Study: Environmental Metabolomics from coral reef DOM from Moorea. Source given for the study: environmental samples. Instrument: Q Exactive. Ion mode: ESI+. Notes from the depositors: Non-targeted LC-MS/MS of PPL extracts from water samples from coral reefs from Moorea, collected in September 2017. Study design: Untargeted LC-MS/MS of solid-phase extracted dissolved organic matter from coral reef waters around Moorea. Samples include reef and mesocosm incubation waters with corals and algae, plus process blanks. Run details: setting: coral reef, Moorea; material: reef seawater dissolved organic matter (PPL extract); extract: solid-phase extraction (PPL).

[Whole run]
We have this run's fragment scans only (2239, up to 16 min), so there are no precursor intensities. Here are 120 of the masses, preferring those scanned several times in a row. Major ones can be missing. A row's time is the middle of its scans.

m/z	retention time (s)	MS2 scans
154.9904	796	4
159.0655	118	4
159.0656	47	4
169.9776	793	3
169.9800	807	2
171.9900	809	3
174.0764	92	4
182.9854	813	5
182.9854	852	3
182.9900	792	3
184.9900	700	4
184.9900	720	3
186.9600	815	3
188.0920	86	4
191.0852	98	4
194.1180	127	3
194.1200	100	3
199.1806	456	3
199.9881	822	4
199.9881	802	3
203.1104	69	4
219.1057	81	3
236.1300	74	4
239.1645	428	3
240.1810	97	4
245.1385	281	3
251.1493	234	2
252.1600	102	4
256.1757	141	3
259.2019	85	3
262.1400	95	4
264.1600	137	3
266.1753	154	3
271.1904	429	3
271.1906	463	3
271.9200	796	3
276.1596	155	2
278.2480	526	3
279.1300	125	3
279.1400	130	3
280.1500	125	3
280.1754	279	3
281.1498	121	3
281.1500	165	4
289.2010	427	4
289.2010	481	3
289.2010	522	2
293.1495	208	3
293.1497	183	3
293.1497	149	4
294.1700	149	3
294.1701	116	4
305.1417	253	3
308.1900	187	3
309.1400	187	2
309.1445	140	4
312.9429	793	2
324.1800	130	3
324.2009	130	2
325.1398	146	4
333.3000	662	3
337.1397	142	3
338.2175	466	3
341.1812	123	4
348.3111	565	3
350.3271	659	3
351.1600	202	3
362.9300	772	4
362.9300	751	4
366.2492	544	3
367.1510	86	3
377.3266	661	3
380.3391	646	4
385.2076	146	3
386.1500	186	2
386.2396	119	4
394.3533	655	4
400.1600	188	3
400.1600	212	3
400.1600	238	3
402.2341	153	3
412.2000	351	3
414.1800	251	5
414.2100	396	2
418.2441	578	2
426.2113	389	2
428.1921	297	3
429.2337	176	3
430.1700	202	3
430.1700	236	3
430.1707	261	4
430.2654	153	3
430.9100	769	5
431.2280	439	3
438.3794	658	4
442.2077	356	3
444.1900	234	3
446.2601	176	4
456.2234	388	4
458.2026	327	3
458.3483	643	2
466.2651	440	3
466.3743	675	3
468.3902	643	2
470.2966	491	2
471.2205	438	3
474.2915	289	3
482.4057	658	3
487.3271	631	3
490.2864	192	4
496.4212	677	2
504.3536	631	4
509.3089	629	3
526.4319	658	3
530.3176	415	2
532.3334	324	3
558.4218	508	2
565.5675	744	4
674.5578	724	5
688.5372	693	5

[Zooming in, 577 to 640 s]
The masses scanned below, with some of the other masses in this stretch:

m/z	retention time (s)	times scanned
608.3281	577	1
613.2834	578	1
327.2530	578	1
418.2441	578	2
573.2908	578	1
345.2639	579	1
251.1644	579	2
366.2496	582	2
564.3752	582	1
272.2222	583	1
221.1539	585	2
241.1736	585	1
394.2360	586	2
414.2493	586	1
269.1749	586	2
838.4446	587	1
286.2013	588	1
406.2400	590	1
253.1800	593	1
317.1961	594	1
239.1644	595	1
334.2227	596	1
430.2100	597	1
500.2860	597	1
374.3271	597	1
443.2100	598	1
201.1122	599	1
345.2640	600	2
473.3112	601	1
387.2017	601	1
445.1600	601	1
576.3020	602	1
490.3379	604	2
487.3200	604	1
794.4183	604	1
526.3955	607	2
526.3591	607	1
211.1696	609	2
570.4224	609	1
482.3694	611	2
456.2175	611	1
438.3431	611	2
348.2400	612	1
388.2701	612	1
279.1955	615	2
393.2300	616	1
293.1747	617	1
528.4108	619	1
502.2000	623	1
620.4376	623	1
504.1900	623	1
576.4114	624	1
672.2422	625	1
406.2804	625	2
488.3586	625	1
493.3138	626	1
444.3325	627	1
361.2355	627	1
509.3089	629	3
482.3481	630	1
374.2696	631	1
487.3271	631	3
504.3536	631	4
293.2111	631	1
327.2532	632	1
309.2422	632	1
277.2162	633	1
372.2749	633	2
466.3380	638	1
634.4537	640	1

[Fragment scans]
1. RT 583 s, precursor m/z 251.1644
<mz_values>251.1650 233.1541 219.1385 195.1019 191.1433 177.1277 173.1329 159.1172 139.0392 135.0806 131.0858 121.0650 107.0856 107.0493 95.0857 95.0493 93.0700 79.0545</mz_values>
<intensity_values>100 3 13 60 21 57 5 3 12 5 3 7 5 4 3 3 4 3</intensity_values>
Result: The ion is C15H23O3+. Confidence 1.00.
Assigned peaks: 251.1650 C15H23O3+ precursor; 233.1541 C15H21O2+ (H2O lost); 219.1385 C14H19O2+ (CH4O lost); 195.1019 C11H15O3+ (C4H8 lost); 191.1433 C13H19O+ (C2H4O2 lost); 177.1277 C12H17O+ (C3H6O2 lost); 173.1329 C13H17+ (C2H6O3 lost); 159.1172 C12H15+ (C3H8O3 lost); 139.0392 C7H7O3+; 135.0806 C9H11O+; 131.0858 C10H11+; 121.0650 C8H9O+; 107.0856 C8H11+; 107.0493 C7H7O+; 95.0857 C7H11+; 95.0493 C6H7O+; 93.0700 C7H9+; 79.0545 C6H7+

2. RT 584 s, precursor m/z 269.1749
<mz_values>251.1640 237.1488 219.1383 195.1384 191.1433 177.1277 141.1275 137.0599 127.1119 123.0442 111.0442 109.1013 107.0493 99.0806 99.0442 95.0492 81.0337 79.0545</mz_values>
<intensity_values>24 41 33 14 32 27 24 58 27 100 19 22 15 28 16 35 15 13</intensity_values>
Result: The ion is C15H25O4+. Confidence 1.00.
Assigned peaks: 251.1640 C15H23O3+ (H2O lost); 237.1488 C14H21O3+ (CH4O lost); 219.1383 C14H19O2+; 195.1384 C12H19O2+ (C3H6O2 lost); 191.1433 C13H19O+ (C2H6O3 lost); 177.1277 C12H17O+ (C3H8O3 lost); 141.1275 C9H17O+; 137.0599 C8H9O2+; 127.1119 C8H15O+; 123.0442 C7H7O2+; 111.0442 C6H7O2+; 109.1013 C8H13+; 107.0493 C7H7O+; 99.0806 C6H11O+; 99.0442 C5H7O2+; 95.0492 C6H7O+; 81.0337 C5H5O+; 79.0545 C6H7+

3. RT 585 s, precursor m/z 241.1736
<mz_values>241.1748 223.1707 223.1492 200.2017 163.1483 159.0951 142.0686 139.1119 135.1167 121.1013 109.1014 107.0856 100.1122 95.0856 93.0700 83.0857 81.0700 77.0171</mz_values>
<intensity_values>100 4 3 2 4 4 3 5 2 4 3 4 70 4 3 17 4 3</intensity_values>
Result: [M+H]+ of C13H24N2S; a weak lead is N,N'-Dicyclohexylthiourea, S=C(NC1CCCCC1)NC1CCCCC1 or something close to it. Confidence 0.59.
Chance of each structure for C13H24N2S [M+H]+: N,N'-Dicyclohexylthiourea, S=C(NC1CCCCC1)NC1CCCCC1 0.41; not listed 0.59
Assigned peaks: 241.1748 C13H25N2S+ precursor; 163.1483 C12H19+ (CH6N2S lost); 159.0951 C7H15N2S+ (C6H10 lost); 142.0686 C7H12NS+ (C6H13N lost); 121.1013 C9H13+; 109.1014 C8H13+; 107.0856 C8H11+; 100.1122 C6H14N+; 95.0856 C7H11+; 93.0700 C7H9+; 83.0857 C6H11+; 81.0700 C6H9+

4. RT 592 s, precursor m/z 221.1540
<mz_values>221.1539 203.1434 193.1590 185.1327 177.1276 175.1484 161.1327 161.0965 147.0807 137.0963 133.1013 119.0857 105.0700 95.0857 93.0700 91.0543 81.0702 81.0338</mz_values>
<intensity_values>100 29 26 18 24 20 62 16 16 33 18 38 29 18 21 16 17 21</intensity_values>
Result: The ion is C14H21O2+. Confidence 1.00.
Assigned peaks: 221.1539 C14H21O2+ precursor; 203.1434 C14H19O+ (H2O lost); 193.1590 C13H21O+ (CO lost); 185.1327 C14H17+ (2 H2O lost); 177.1276 C12H17O+ (C2H4O lost); 175.1484 C13H19+ (CH2O2 lost); 161.1327 C12H17+ (C2H4O2 lost); 161.0965 C11H13O+ (C3H8O lost); 147.0807 C10H11O+ (C4H10O lost); 137.0963 C9H13O+ (C5H8O lost); 133.1013 C10H13+ (C4H8O2 lost); 119.0857 C9H11+; 105.0700 C8H9+; 95.0857 C7H11+; 93.0700 C7H9+; 91.0543 C7H7+; 81.0702 C6H9+; 81.0338 C5H5O+

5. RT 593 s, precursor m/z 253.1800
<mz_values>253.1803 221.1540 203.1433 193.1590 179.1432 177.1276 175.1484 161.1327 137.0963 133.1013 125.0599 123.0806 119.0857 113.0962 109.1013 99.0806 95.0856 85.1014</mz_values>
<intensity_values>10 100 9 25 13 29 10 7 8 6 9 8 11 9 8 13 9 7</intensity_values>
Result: Likely formula C15H24O3 ([M+H]+, ion C15H25O3+). Confidence 0.72. Likely class: Fatty Acyls.
Assigned peaks: 253.1803 C15H25O3+ precursor; 221.1540 C14H21O2+ (CH4O lost); 203.1433 C14H19O+; 193.1590 C13H21O+ (C2H4O2 lost); 179.1432 C12H19O+ (C3H6O2 lost); 177.1276 C12H17O+ (C3H8O2 lost); 175.1484 C13H19+ (C2H6O3 lost); 161.1327 C12H17+ (C3H8O3 lost); 137.0963 C9H13O+; 133.1013 C10H13+; 125.0599 C7H9O2+; 123.0806 C8H11O+; 119.0857 C9H11+; 113.0962 C7H13O+; 109.1013 C8H13+; 99.0806 C6H11O+; 95.0856 C7H11+; 85.1014 C6H13+

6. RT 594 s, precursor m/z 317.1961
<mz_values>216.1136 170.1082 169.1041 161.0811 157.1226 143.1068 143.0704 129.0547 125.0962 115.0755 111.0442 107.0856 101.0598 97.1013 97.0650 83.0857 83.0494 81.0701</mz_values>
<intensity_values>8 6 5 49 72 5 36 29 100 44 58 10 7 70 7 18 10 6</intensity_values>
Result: Likely formula C16H28O6 ([M+H]+, ion C16H29O6+). Confidence 0.98. Likely class: Fatty Acyls.
Assigned peaks: 161.0811 C7H13O4+; 157.1226 C9H17O2+; 143.1068 C8H15O2+; 143.0704 C7H11O3+; 129.0547 C6H9O3+; 125.0962 C8H13O+; 115.0755 C6H11O2+; 111.0442 C6H7O2+; 107.0856 C8H11+; 101.0598 C5H9O2+; 97.1013 C7H13+; 97.0650 C6H9O+; 83.0857 C6H11+; 83.0494 C5H7O+; 81.0701 C6H9+

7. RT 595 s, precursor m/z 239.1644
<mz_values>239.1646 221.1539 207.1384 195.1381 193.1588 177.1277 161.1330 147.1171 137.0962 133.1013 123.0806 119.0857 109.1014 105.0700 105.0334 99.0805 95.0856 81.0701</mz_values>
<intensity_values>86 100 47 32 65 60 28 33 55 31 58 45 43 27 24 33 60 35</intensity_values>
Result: The ion is C14H23O3+. Confidence 1.00.
Assigned peaks: 239.1646 C14H23O3+ precursor; 221.1539 C14H21O2+ (H2O lost); 207.1384 C13H19O2+ (CH4O lost); 195.1381 C12H19O2+ (C2H4O lost); 193.1588 C13H21O+ (CH2O2 lost); 177.1277 C12H17O+ (C2H6O2 lost); 161.1330 C12H17+ (C2H6O3 lost); 147.1171 C11H15+ (C3H8O3 lost); 137.0962 C9H13O+; 133.1013 C10H13+; 123.0806 C8H11O+; 119.0857 C9H11+; 109.1014 C8H13+; 105.0700 C8H9+; 105.0334 C7H5O+; 99.0805 C6H11O+; 95.0856 C7H11+; 81.0701 C6H9+

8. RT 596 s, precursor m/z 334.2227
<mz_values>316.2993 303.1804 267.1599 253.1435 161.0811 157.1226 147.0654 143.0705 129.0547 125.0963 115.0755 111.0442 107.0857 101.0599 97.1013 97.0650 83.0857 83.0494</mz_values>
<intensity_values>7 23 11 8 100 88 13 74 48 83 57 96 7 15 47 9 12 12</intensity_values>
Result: Comes out with scan 6, and together they fit one molecule, C16H28O6, as [M+H]+ there and [M+NH4]+ here. The ion is then C16H32NO6+.
Assigned peaks: 303.1804 C15H27O6+ (CH5N lost); 267.1599 C15H23O4+; 253.1435 C14H21O4+; 161.0811 C7H13O4+; 157.1226 C9H17O2+; 147.0654 C6H11O4+; 143.0705 C7H11O3+; 129.0547 C6H9O3+; 125.0963 C8H13O+; 115.0755 C6H11O2+; 111.0442 C6H7O2+; 107.0857 C8H11+; 101.0599 C5H9O2+; 97.1013 C7H13+; 97.0650 C6H9O+; 83.0857 C6H11+; 83.0494 C5H7O+

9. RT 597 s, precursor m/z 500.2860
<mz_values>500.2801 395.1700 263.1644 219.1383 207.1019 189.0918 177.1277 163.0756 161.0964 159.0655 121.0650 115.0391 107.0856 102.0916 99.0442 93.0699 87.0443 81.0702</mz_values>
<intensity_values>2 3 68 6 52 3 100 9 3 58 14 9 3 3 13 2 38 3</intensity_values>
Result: Likely formula C25H38O9 ([M+NH4]+, ion C25H42NO9+). Confidence 0.95.
Assigned peaks: 263.1644 C16H23O3+; 219.1383 C14H19O2+; 207.1019 C12H15O3+; 177.1277 C12H17O+; 163.0756 C10H11O2+; 159.0655 C7H11O4+; 121.0650 C8H9O+; 115.0391 C5H7O3+; 99.0442 C5H7O2+; 87.0443 C4H7O2+

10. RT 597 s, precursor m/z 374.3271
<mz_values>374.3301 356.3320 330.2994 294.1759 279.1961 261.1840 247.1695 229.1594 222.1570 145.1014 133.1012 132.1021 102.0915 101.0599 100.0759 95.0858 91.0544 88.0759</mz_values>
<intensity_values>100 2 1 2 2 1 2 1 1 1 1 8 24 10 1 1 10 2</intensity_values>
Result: Tentative formulas, best first: C21H44NO4+, score 0.68. Under C21H44NO4+: fragments: 101.0599 C5H9O2+, 91.0544 C7H7+. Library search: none.

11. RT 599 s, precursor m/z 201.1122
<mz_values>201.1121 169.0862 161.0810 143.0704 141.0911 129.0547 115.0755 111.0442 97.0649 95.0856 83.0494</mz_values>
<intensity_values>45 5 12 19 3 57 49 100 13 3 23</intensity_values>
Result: The ion is C10H17O4+. May be an in-source fragment. Confidence 1.00.
Assigned peaks: 201.1121 C10H17O4+ precursor; 169.0862 C9H13O3+ (CH4O lost); 161.0810 C7H13O4+ (C3H4 lost); 143.0704 C7H11O3+ (C3H6O lost); 129.0547 C6H9O3+ (C4H8O lost); 115.0755 C6H11O2+ (C4H6O2 lost); 111.0442 C6H7O2+ (C4H10O2 lost); 97.0649 C6H9O+; 83.0494 C5H7O+

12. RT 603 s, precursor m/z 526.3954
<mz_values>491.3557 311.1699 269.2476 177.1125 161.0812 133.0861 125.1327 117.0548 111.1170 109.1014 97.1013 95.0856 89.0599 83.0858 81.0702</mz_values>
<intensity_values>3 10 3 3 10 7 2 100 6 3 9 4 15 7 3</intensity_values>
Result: Likely formula C26H52O9 ([M+NH4]+, ion C26H56NO9+). Confidence 0.90.
Assigned peaks: 311.1699 C13H27O8+; 161.0812 C7H13O4+; 133.0861 C6H13O3+; 117.0548 C5H9O3+; 111.1170 C8H15+; 97.1013 C7H13+; 95.0856 C7H11+; 89.0599 C4H9O2+; 83.0858 C6H11+

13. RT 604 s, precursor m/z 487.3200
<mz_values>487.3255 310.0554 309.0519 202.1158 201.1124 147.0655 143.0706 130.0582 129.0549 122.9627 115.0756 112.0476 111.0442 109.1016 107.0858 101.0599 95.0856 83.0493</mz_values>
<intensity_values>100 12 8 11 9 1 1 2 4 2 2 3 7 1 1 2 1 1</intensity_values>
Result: Fragments with one fitting formula: 147.0655 C6H11O4+, 143.0706 C7H11O3+, 129.0549 C6H9O3+, 115.0756 C6H11O2+, 111.0442 C6H7O2+, 109.1016 C8H13+, 107.0858 C8H11+, 101.0599 C5H9O2+, 95.0856 C7H11+, 83.0493 C5H7O+. No confident formula. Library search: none.

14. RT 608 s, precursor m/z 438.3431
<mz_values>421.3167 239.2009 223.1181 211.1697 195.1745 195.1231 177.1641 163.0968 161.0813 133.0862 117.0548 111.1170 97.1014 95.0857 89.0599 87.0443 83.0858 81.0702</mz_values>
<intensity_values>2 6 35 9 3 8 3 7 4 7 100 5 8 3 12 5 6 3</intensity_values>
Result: Likely formula C22H44O7 ([M+NH4]+, ion C22H48NO7+). Confidence 0.96.
Assigned peaks: 239.2009 C15H27O2+; 223.1181 C9H19O6+; 211.1697 C13H23O2+; 195.1231 C8H19O5+; 163.0968 C7H15O4+; 133.0862 C6H13O3+; 117.0548 C5H9O3+; 111.1170 C8H15+; 97.1014 C7H13+; 89.0599 C4H9O2+; 87.0443 C4H7O2+; 83.0858 C6H11+

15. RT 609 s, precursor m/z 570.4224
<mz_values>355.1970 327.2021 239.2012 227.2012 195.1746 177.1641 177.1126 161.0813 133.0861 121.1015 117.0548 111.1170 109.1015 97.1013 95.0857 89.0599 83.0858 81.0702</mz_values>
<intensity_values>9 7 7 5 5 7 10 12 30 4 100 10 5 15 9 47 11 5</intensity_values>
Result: Likely formula C28H56O10 ([M+NH4]+, ion C28H60NO10+). Confidence 0.96.
Assigned peaks: 355.1970 C15H31O9+; 327.2021 C14H31O8+; 239.2012 C15H27O2+; 227.2012 C14H27O2+; 195.1746 C13H23O+; 177.1641 C13H21+; 177.1126 C8H17O4+; 161.0813 C7H13O4+; 133.0861 C6H13O3+; 121.1015 C9H13+; 117.0548 C5H9O3+; 111.1170 C8H15+; 109.1015 C8H13+; 97.1013 C7H13+; 95.0857 C7H11+; 89.0599 C4H9O2+; 83.0858 C6H11+; 81.0702 C6H9+

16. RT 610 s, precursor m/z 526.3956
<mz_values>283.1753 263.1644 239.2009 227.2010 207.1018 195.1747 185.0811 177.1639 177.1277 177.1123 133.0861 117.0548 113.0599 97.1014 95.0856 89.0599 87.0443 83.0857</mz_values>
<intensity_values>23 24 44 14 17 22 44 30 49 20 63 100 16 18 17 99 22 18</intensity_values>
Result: Likely formula C26H52O9 ([M+NH4]+, ion C26H56NO9+). Confidence 0.95.
Assigned peaks: 283.1753 C12H27O7+; 263.1644 C16H23O3+; 239.2009 C15H27O2+; 227.2010 C14H27O2+; 207.1018 C12H15O3+; 195.1747 C13H23O+; 185.0811 C9H13O4+; 177.1639 C13H21+; 177.1277 C12H17O+; 177.1123 C8H17O4+; 133.0861 C6H13O3+; 117.0548 C5H9O3+; 113.0599 C6H9O2+; 97.1014 C7H13+; 95.0856 C7H11+; 89.0599 C4H9O2+; 87.0443 C4H7O2+; 83.0857 C6H11+

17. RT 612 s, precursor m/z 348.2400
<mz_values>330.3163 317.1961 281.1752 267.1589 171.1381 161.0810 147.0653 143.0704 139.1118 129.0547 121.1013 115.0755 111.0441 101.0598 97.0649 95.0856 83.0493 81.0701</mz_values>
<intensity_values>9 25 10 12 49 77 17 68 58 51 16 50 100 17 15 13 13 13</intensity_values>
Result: Likely formula C17H30O6 ([M+NH4]+, ion C17H34NO6+). Confidence 1.00. Likely class: Fatty Acyls.
Assigned peaks: 317.1961 C16H29O6+ (CH5N lost); 281.1752 C16H25O4+; 267.1589 C15H23O4+; 171.1381 C10H19O2+; 161.0810 C7H13O4+; 147.0653 C6H11O4+; 143.0704 C7H11O3+; 139.1118 C9H15O+; 129.0547 C6H9O3+; 121.1013 C9H13+; 115.0755 C6H11O2+; 111.0441 C6H7O2+; 101.0598 C5H9O2+; 97.0649 C6H9O+; 95.0856 C7H11+; 83.0493 C5H7O+; 81.0701 C6H9+

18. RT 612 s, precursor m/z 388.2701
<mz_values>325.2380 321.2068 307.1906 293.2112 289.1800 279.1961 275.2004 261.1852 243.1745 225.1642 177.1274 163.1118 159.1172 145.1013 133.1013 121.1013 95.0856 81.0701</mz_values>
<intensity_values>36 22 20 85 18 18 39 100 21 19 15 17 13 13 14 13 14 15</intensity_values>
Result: The ion is C20H38NO6+. Confidence 0.95.
Assigned peaks: 325.2380 C19H33O4+ (CH5NO2 lost); 321.2068 C19H29O4+; 307.1906 C18H27O4+; 293.2112 C18H29O3+; 289.1800 C18H25O3+; 279.1961 C17H27O3+; 275.2004 C18H27O2+; 261.1852 C17H25O2+; 243.1745 C17H23O+; 225.1642 C17H21+; 177.1274 C12H17O+; 163.1118 C11H15O+; 159.1172 C12H15+; 145.1013 C11H13+; 133.1013 C10H13+; 121.1013 C9H13+; 95.0856 C7H11+; 81.0701 C6H9+

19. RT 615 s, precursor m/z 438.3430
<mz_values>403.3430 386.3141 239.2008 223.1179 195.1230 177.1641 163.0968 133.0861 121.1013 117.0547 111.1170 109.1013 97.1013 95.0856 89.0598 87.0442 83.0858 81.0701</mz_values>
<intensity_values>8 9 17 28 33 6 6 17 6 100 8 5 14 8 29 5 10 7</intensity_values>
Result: Likely formula C22H44O7 ([M+NH4]+, ion C22H48NO7+). Confidence 0.97.
Assigned peaks: 239.2008 C15H27O2+; 223.1179 C9H19O6+; 195.1230 C8H19O5+; 177.1641 C13H21+; 163.0968 C7H15O4+; 133.0861 C6H13O3+; 121.1013 C9H13+; 117.0547 C5H9O3+; 111.1170 C8H15+; 109.1013 C8H13+; 97.1013 C7H13+; 95.0856 C7H11+; 89.0598 C4H9O2+; 87.0442 C4H7O2+; 83.0858 C6H11+; 81.0701 C6H9+

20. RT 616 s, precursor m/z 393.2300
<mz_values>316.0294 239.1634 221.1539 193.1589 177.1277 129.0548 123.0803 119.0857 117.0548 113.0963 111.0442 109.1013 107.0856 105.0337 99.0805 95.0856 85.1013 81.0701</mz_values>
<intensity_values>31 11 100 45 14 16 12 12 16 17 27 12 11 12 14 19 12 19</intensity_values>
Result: Fragments with one fitting formula: 129.0548 C6H9O3+, 123.0803 C8H11O+, 119.0857 C9H11+, 117.0548 C5H9O3+, 113.0963 C7H13O+, 111.0442 C6H7O2+, 109.1013 C8H13+, 107.0856 C8H11+, 99.0805 C6H11O+, 95.0856 C7H11+, 85.1013 C6H13+, 81.0701 C6H9+. No confident formula. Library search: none.

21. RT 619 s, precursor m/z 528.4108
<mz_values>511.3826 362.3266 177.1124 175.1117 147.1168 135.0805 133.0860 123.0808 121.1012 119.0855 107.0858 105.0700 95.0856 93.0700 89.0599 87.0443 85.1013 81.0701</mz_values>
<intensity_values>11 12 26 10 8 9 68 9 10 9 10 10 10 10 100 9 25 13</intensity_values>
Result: Likely formula C26H54O9 ([M+NH4]+, ion C26H58NO9+). Confidence 0.95. Likely class: Organooxygen compounds.
Chance of each structure for C26H54O9 [M+NH4]+: CCCCCCCCCCOCCOCCOCCOCCOCCOCCOCCOCCO 0.46; CC(C)CCCCCCCOCCOCCOCCOCCOCCOCCOCCOCCO 0.05; not listed 0.49
Assigned peaks: 362.3266 C20H44NO4+; 177.1124 C8H17O4+; 175.1117 C12H15O+; 147.1168 C11H15+; 135.0805 C9H11O+; 133.0860 C6H13O3+; 123.0808 C8H11O+; 121.1012 C9H13+; 119.0855 C9H11+; 107.0858 C8H11+; 105.0700 C8H9+; 95.0856 C7H11+; 93.0700 C7H9+; 89.0599 C4H9O2+; 87.0443 C4H7O2+; 85.1013 C6H13+; 81.0701 C6H9+

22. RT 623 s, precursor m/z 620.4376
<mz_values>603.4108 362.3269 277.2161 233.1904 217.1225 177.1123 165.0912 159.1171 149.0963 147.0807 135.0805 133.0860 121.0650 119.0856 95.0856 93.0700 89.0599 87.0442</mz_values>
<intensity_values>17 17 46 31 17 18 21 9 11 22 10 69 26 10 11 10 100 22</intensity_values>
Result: Likely formula C32H58O10 ([M+NH4]+, ion C32H62NO10+). Confidence 0.94.
Chance of each structure for C32H58O10 [M+NH4]+: Igepal CA, CC(C)(C)CC(C)(C)c1ccc(OCCOCCOCCOCCOCCOCCOCCOCCOCCO)cc1 0.48; CCCCCCCCc1ccc(OCCOCCOCCOCCOCCOCCOCCOCCOCCO)cc1 0.10; not listed 0.42
Assigned peaks: 603.4108 C32H59O10+ (NH3 lost); 362.3269 C20H44NO4+; 277.2161 C18H29O2+; 233.1904 C16H25O+; 217.1225 C14H17O2+; 177.1123 C8H17O4+; 165.0912 C10H13O2+; 159.1171 C12H15+; 149.0963 C10H13O+; 147.0807 C10H11O+; 135.0805 C9H11O+; 133.0860 C6H13O3+; 121.0650 C8H9O+; 119.0856 C9H11+; 95.0856 C7H11+; 93.0700 C7H9+; 89.0599 C4H9O2+; 87.0442 C4H7O2+

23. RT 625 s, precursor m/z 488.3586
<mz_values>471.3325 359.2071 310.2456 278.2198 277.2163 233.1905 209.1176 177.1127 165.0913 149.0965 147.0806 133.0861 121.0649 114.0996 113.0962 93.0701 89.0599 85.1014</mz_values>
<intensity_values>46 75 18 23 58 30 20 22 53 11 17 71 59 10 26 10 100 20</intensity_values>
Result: [M+NH4]+ of C26H46O7, probably CC(C)(C)CC(C)(C)c1ccc(OCCOCCOCCOCCOCCOCCO)cc1. Confidence 0.76. Likely class: Benzene and substituted derivatives.
Chance of each structure for C26H46O7 [M+NH4]+: CC(C)(C)CC(C)(C)c1ccc(OCCOCCOCCOCCOCCOCCO)cc1 0.76; not listed 0.24
Assigned peaks: 471.3325 C26H47O7+ (NH3 lost); 359.2071 C18H31O7+; 233.1905 C16H25O+; 209.1176 C12H17O3+; 165.0913 C10H13O2+; 149.0965 C10H13O+; 147.0806 C10H11O+; 121.0649 C8H9O+; 113.0962 C7H13O+; 93.0701 C7H9+; 85.1014 C6H13+

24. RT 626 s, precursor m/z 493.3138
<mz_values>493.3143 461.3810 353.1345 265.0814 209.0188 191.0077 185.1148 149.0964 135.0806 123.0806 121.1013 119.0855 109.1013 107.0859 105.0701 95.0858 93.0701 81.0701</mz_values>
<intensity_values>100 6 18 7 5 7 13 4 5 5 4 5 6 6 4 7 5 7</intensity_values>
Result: Comes out with scan 23, and together they fit one molecule, C26H46O7, as [M+NH4]+ there and [M+Na]+ here. The ion is then C26H46NaO7+.
Assigned peaks: 493.3143 C26H46NaO7+ precursor; 185.1148 C8H18NaO3+; 149.0964 C10H13O+; 135.0806 C9H11O+; 123.0806 C8H11O+; 121.1013 C9H13+; 119.0855 C9H11+; 109.1013 C8H13+; 107.0859 C8H11+; 105.0701 C8H9+; 95.0858 C7H11+; 93.0701 C7H9+; 81.0701 C6H9+

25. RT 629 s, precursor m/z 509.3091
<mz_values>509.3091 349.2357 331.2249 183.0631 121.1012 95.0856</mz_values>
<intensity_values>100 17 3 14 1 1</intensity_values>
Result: Likely formula C26H46O8 ([M+Na]+, ion C26H46NaO8+). Confidence 0.93.
Assigned peaks: 509.3091 C26H46NaO8+ precursor; 349.2357 C19H34NaO4+; 331.2249 C19H32NaO3+; 183.0631 C7H12NaO4+

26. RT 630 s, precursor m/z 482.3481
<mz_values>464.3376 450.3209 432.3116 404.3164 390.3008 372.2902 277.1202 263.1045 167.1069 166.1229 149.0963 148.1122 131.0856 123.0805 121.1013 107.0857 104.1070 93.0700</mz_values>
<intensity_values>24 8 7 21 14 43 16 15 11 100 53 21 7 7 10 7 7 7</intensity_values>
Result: The ion is C27H48NO6+. Confidence 0.97.
Assigned peaks: 464.3376 C27H46NO5+ (H2O lost); 450.3209 C26H44NO5+ (CH4O lost); 432.3116 C26H42NO4+; 404.3164 C25H42NO3+ (C2H6O3 lost); 390.3008 C24H40NO3+ (C3H8O3 lost); 372.2902 C24H38NO2+; 167.1069 C10H15O2+; 166.1229 C10H16NO+; 149.0963 C10H13O+; 148.1122 C10H14N+; 131.0856 C10H11+; 123.0805 C8H11O+; 121.1013 C9H13+; 107.0857 C8H11+; 104.1070 C5H14NO+; 93.0700 C7H9+

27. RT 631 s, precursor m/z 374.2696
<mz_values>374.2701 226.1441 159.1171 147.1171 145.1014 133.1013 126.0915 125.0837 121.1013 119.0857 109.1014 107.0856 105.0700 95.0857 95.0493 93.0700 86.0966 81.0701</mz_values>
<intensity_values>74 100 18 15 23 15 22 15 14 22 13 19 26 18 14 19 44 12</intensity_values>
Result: Likely formula C23H35NO3 ([M+H]+, ion C23H36NO3+). Confidence 0.86.
Assigned peaks: 374.2701 C23H36NO3+ precursor; 226.1441 C12H20NO3+; 159.1171 C12H15+; 147.1171 C11H15+; 145.1014 C11H13+; 133.1013 C10H13+; 126.0915 C7H12NO+; 121.1013 C9H13+; 119.0857 C9H11+; 109.1014 C8H13+; 107.0856 C8H11+; 105.0700 C8H9+; 95.0857 C7H11+; 95.0493 C6H7O+; 93.0700 C7H9+; 86.0966 C5H12N+; 81.0701 C6H9+

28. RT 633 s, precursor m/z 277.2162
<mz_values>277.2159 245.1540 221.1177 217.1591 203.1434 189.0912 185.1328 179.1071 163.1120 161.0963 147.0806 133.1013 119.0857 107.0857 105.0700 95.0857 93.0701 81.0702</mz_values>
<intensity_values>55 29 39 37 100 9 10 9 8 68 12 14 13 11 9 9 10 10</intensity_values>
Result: The ion is C18H29O2+. Confidence 1.00.
Assigned peaks: 277.2159 C18H29O2+ precursor; 217.1591 C15H21O+ (C3H8O lost); 203.1434 C14H19O+ (C4H10O lost); 179.1071 C11H15O2+ (C7H14 lost); 163.1120 C11H15O+; 161.0963 C11H13O+; 147.0806 C10H11O+; 133.1013 C10H13+; 119.0857 C9H11+; 107.0857 C8H11+; 105.0700 C8H9+; 95.0857 C7H11+; 93.0701 C7H9+; 81.0702 C6H9+

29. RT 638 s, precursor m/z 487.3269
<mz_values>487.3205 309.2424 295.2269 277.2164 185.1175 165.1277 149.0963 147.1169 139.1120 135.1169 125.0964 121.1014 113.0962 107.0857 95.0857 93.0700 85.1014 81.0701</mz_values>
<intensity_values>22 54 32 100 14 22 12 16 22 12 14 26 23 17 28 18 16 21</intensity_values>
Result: Elutes with scan 25, and together they fit one molecule, C26H46O8, as [M+Na]+ there and [M+H]+ here. That would make the ion C26H47O8+.
Assigned peaks: 309.2424 C19H33O3+; 295.2269 C18H31O3+; 277.2164 C18H29O2+; 185.1175 C10H17O3+; 165.1277 C11H17O+; 149.0963 C10H13O+; 147.1169 C11H15+; 139.1120 C9H15O+; 135.1169 C10H15+; 125.0964 C8H13O+; 121.1014 C9H13+; 113.0962 C7H13O+; 107.0857 C8H11+; 95.0857 C7H11+; 93.0700 C7H9+; 85.1014 C6H13+; 81.0701 C6H9+

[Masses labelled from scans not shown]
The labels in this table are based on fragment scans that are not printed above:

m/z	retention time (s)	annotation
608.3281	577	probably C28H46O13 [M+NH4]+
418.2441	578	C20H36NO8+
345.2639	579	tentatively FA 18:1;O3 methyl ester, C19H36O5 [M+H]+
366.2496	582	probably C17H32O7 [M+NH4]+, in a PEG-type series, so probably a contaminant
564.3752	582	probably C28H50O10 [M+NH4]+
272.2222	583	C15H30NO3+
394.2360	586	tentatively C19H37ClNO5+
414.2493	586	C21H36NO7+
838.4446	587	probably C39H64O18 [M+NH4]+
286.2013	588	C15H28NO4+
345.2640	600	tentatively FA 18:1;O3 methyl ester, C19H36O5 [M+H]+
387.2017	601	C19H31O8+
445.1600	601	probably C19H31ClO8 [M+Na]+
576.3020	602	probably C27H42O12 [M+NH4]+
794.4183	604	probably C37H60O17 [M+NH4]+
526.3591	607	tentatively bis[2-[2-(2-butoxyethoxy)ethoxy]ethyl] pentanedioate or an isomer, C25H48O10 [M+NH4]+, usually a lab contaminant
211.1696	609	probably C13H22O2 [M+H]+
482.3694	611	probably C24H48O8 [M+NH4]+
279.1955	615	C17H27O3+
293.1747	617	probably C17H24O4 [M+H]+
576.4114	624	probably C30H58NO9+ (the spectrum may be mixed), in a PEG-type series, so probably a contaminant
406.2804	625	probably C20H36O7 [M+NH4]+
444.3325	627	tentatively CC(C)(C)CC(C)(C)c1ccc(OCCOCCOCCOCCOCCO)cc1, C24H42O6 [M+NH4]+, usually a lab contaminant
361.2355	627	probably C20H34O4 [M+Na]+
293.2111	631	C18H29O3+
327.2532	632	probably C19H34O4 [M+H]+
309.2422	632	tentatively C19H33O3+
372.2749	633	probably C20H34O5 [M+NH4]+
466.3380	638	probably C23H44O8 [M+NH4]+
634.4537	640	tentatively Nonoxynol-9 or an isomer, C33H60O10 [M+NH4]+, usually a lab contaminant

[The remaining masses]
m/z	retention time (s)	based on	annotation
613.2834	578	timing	probably [M+Na]+ of the molecule that gives 608.3281 (C28H46O13)
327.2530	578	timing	probably [M+H-H2O]+ of the molecule that gives 345.2639 (tentatively FA 18:1;O3 methyl ester)
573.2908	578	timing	probably [M+H-H2O]+ of the molecule that gives 608.3281 (C28H46O13)
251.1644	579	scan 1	C15H23O3+
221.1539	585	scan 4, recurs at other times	C14H21O2+ (perhaps background, or a peak's tail)
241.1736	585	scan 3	tentatively N,N'-Dicyclohexylthiourea or an isomer, C13H24N2S [M+H]+, usually a lab contaminant
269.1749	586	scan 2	C15H25O4+
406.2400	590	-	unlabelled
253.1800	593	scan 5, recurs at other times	probably C15H24O3 [M+H]+ (perhaps background, or a peak's tail)
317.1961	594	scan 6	probably C16H28O6 [M+H]+
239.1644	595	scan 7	C14H23O3+
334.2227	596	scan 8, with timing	probably [M+NH4]+ of the molecule that gives 317.1961 (C16H28O6)
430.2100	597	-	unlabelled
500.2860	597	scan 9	probably C25H38O9 [M+NH4]+
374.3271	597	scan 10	unlabelled
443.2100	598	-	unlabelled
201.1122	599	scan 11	C10H17O4+
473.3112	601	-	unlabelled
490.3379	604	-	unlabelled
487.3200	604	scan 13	unlabelled
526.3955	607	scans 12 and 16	probably C26H52O9 [M+NH4]+
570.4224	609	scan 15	probably C28H56O10 [M+NH4]+
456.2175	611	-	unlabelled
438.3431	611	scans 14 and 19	probably C22H44O7 [M+NH4]+
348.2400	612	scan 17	probably C17H30O6 [M+NH4]+
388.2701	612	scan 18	C20H38NO6+
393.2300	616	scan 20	unlabelled
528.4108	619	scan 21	probably C26H54O9 [M+NH4]+
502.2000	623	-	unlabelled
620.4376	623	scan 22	probably C32H58O10 [M+NH4]+, in a PEG-type series, so probably a contaminant
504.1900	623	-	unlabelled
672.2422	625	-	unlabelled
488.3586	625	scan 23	likely CC(C)(C)CC(C)(C)c1ccc(OCCOCCOCCOCCOCCOCCO)cc1, C26H46O7 [M+NH4]+, usually a lab contaminant
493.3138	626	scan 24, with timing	probably [M+Na]+ of the molecule that gives 488.3586 (C26H46O7), usually a lab contaminant
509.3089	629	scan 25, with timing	probably [M+Na]+ of the molecule that gives 487.3271 (C26H46O8)
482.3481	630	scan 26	C27H48NO6+
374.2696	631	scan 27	probably C23H35NO3 [M+H]+
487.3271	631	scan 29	probably C26H46O8 [M+H]+
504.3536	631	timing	probably [M+NH4]+ of the molecule that gives 487.3271 (C26H46O8)
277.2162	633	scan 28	C18H29O2+

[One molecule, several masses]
- At 577 s, 3 masses probably come from one molecule, C28H46O13: 608.3281 [M+NH4]+, 613.2834 [M+Na]+ and 573.2908 [M+H-H2O]+.
- At 579 s, 2 masses probably come from one molecule, tentatively FA 18:1;O3 methyl ester (C19H36O5): 345.2639 [M+H]+ and 327.2530 [M+H-H2O]+.
- At 594 s, 2 masses probably come from one molecule, C16H28O6: 317.1961 [M+H]+ and 334.2227 [M+NH4]+.
- At 625 s, 2 masses probably come from one molecule, likely CC(C)(C)CC(C)(C)c1ccc(OCCOCCOCCOCCOCCOCCO)cc1 (C26H46O7), usually a lab contaminant: 488.3586 [M+NH4]+ and 493.3138 [M+Na]+.
- At 631 s, 3 masses probably come from one molecule, C26H46O8: 487.3271 [M+H]+, 509.3089 [M+Na]+ and 504.3536 [M+NH4]+.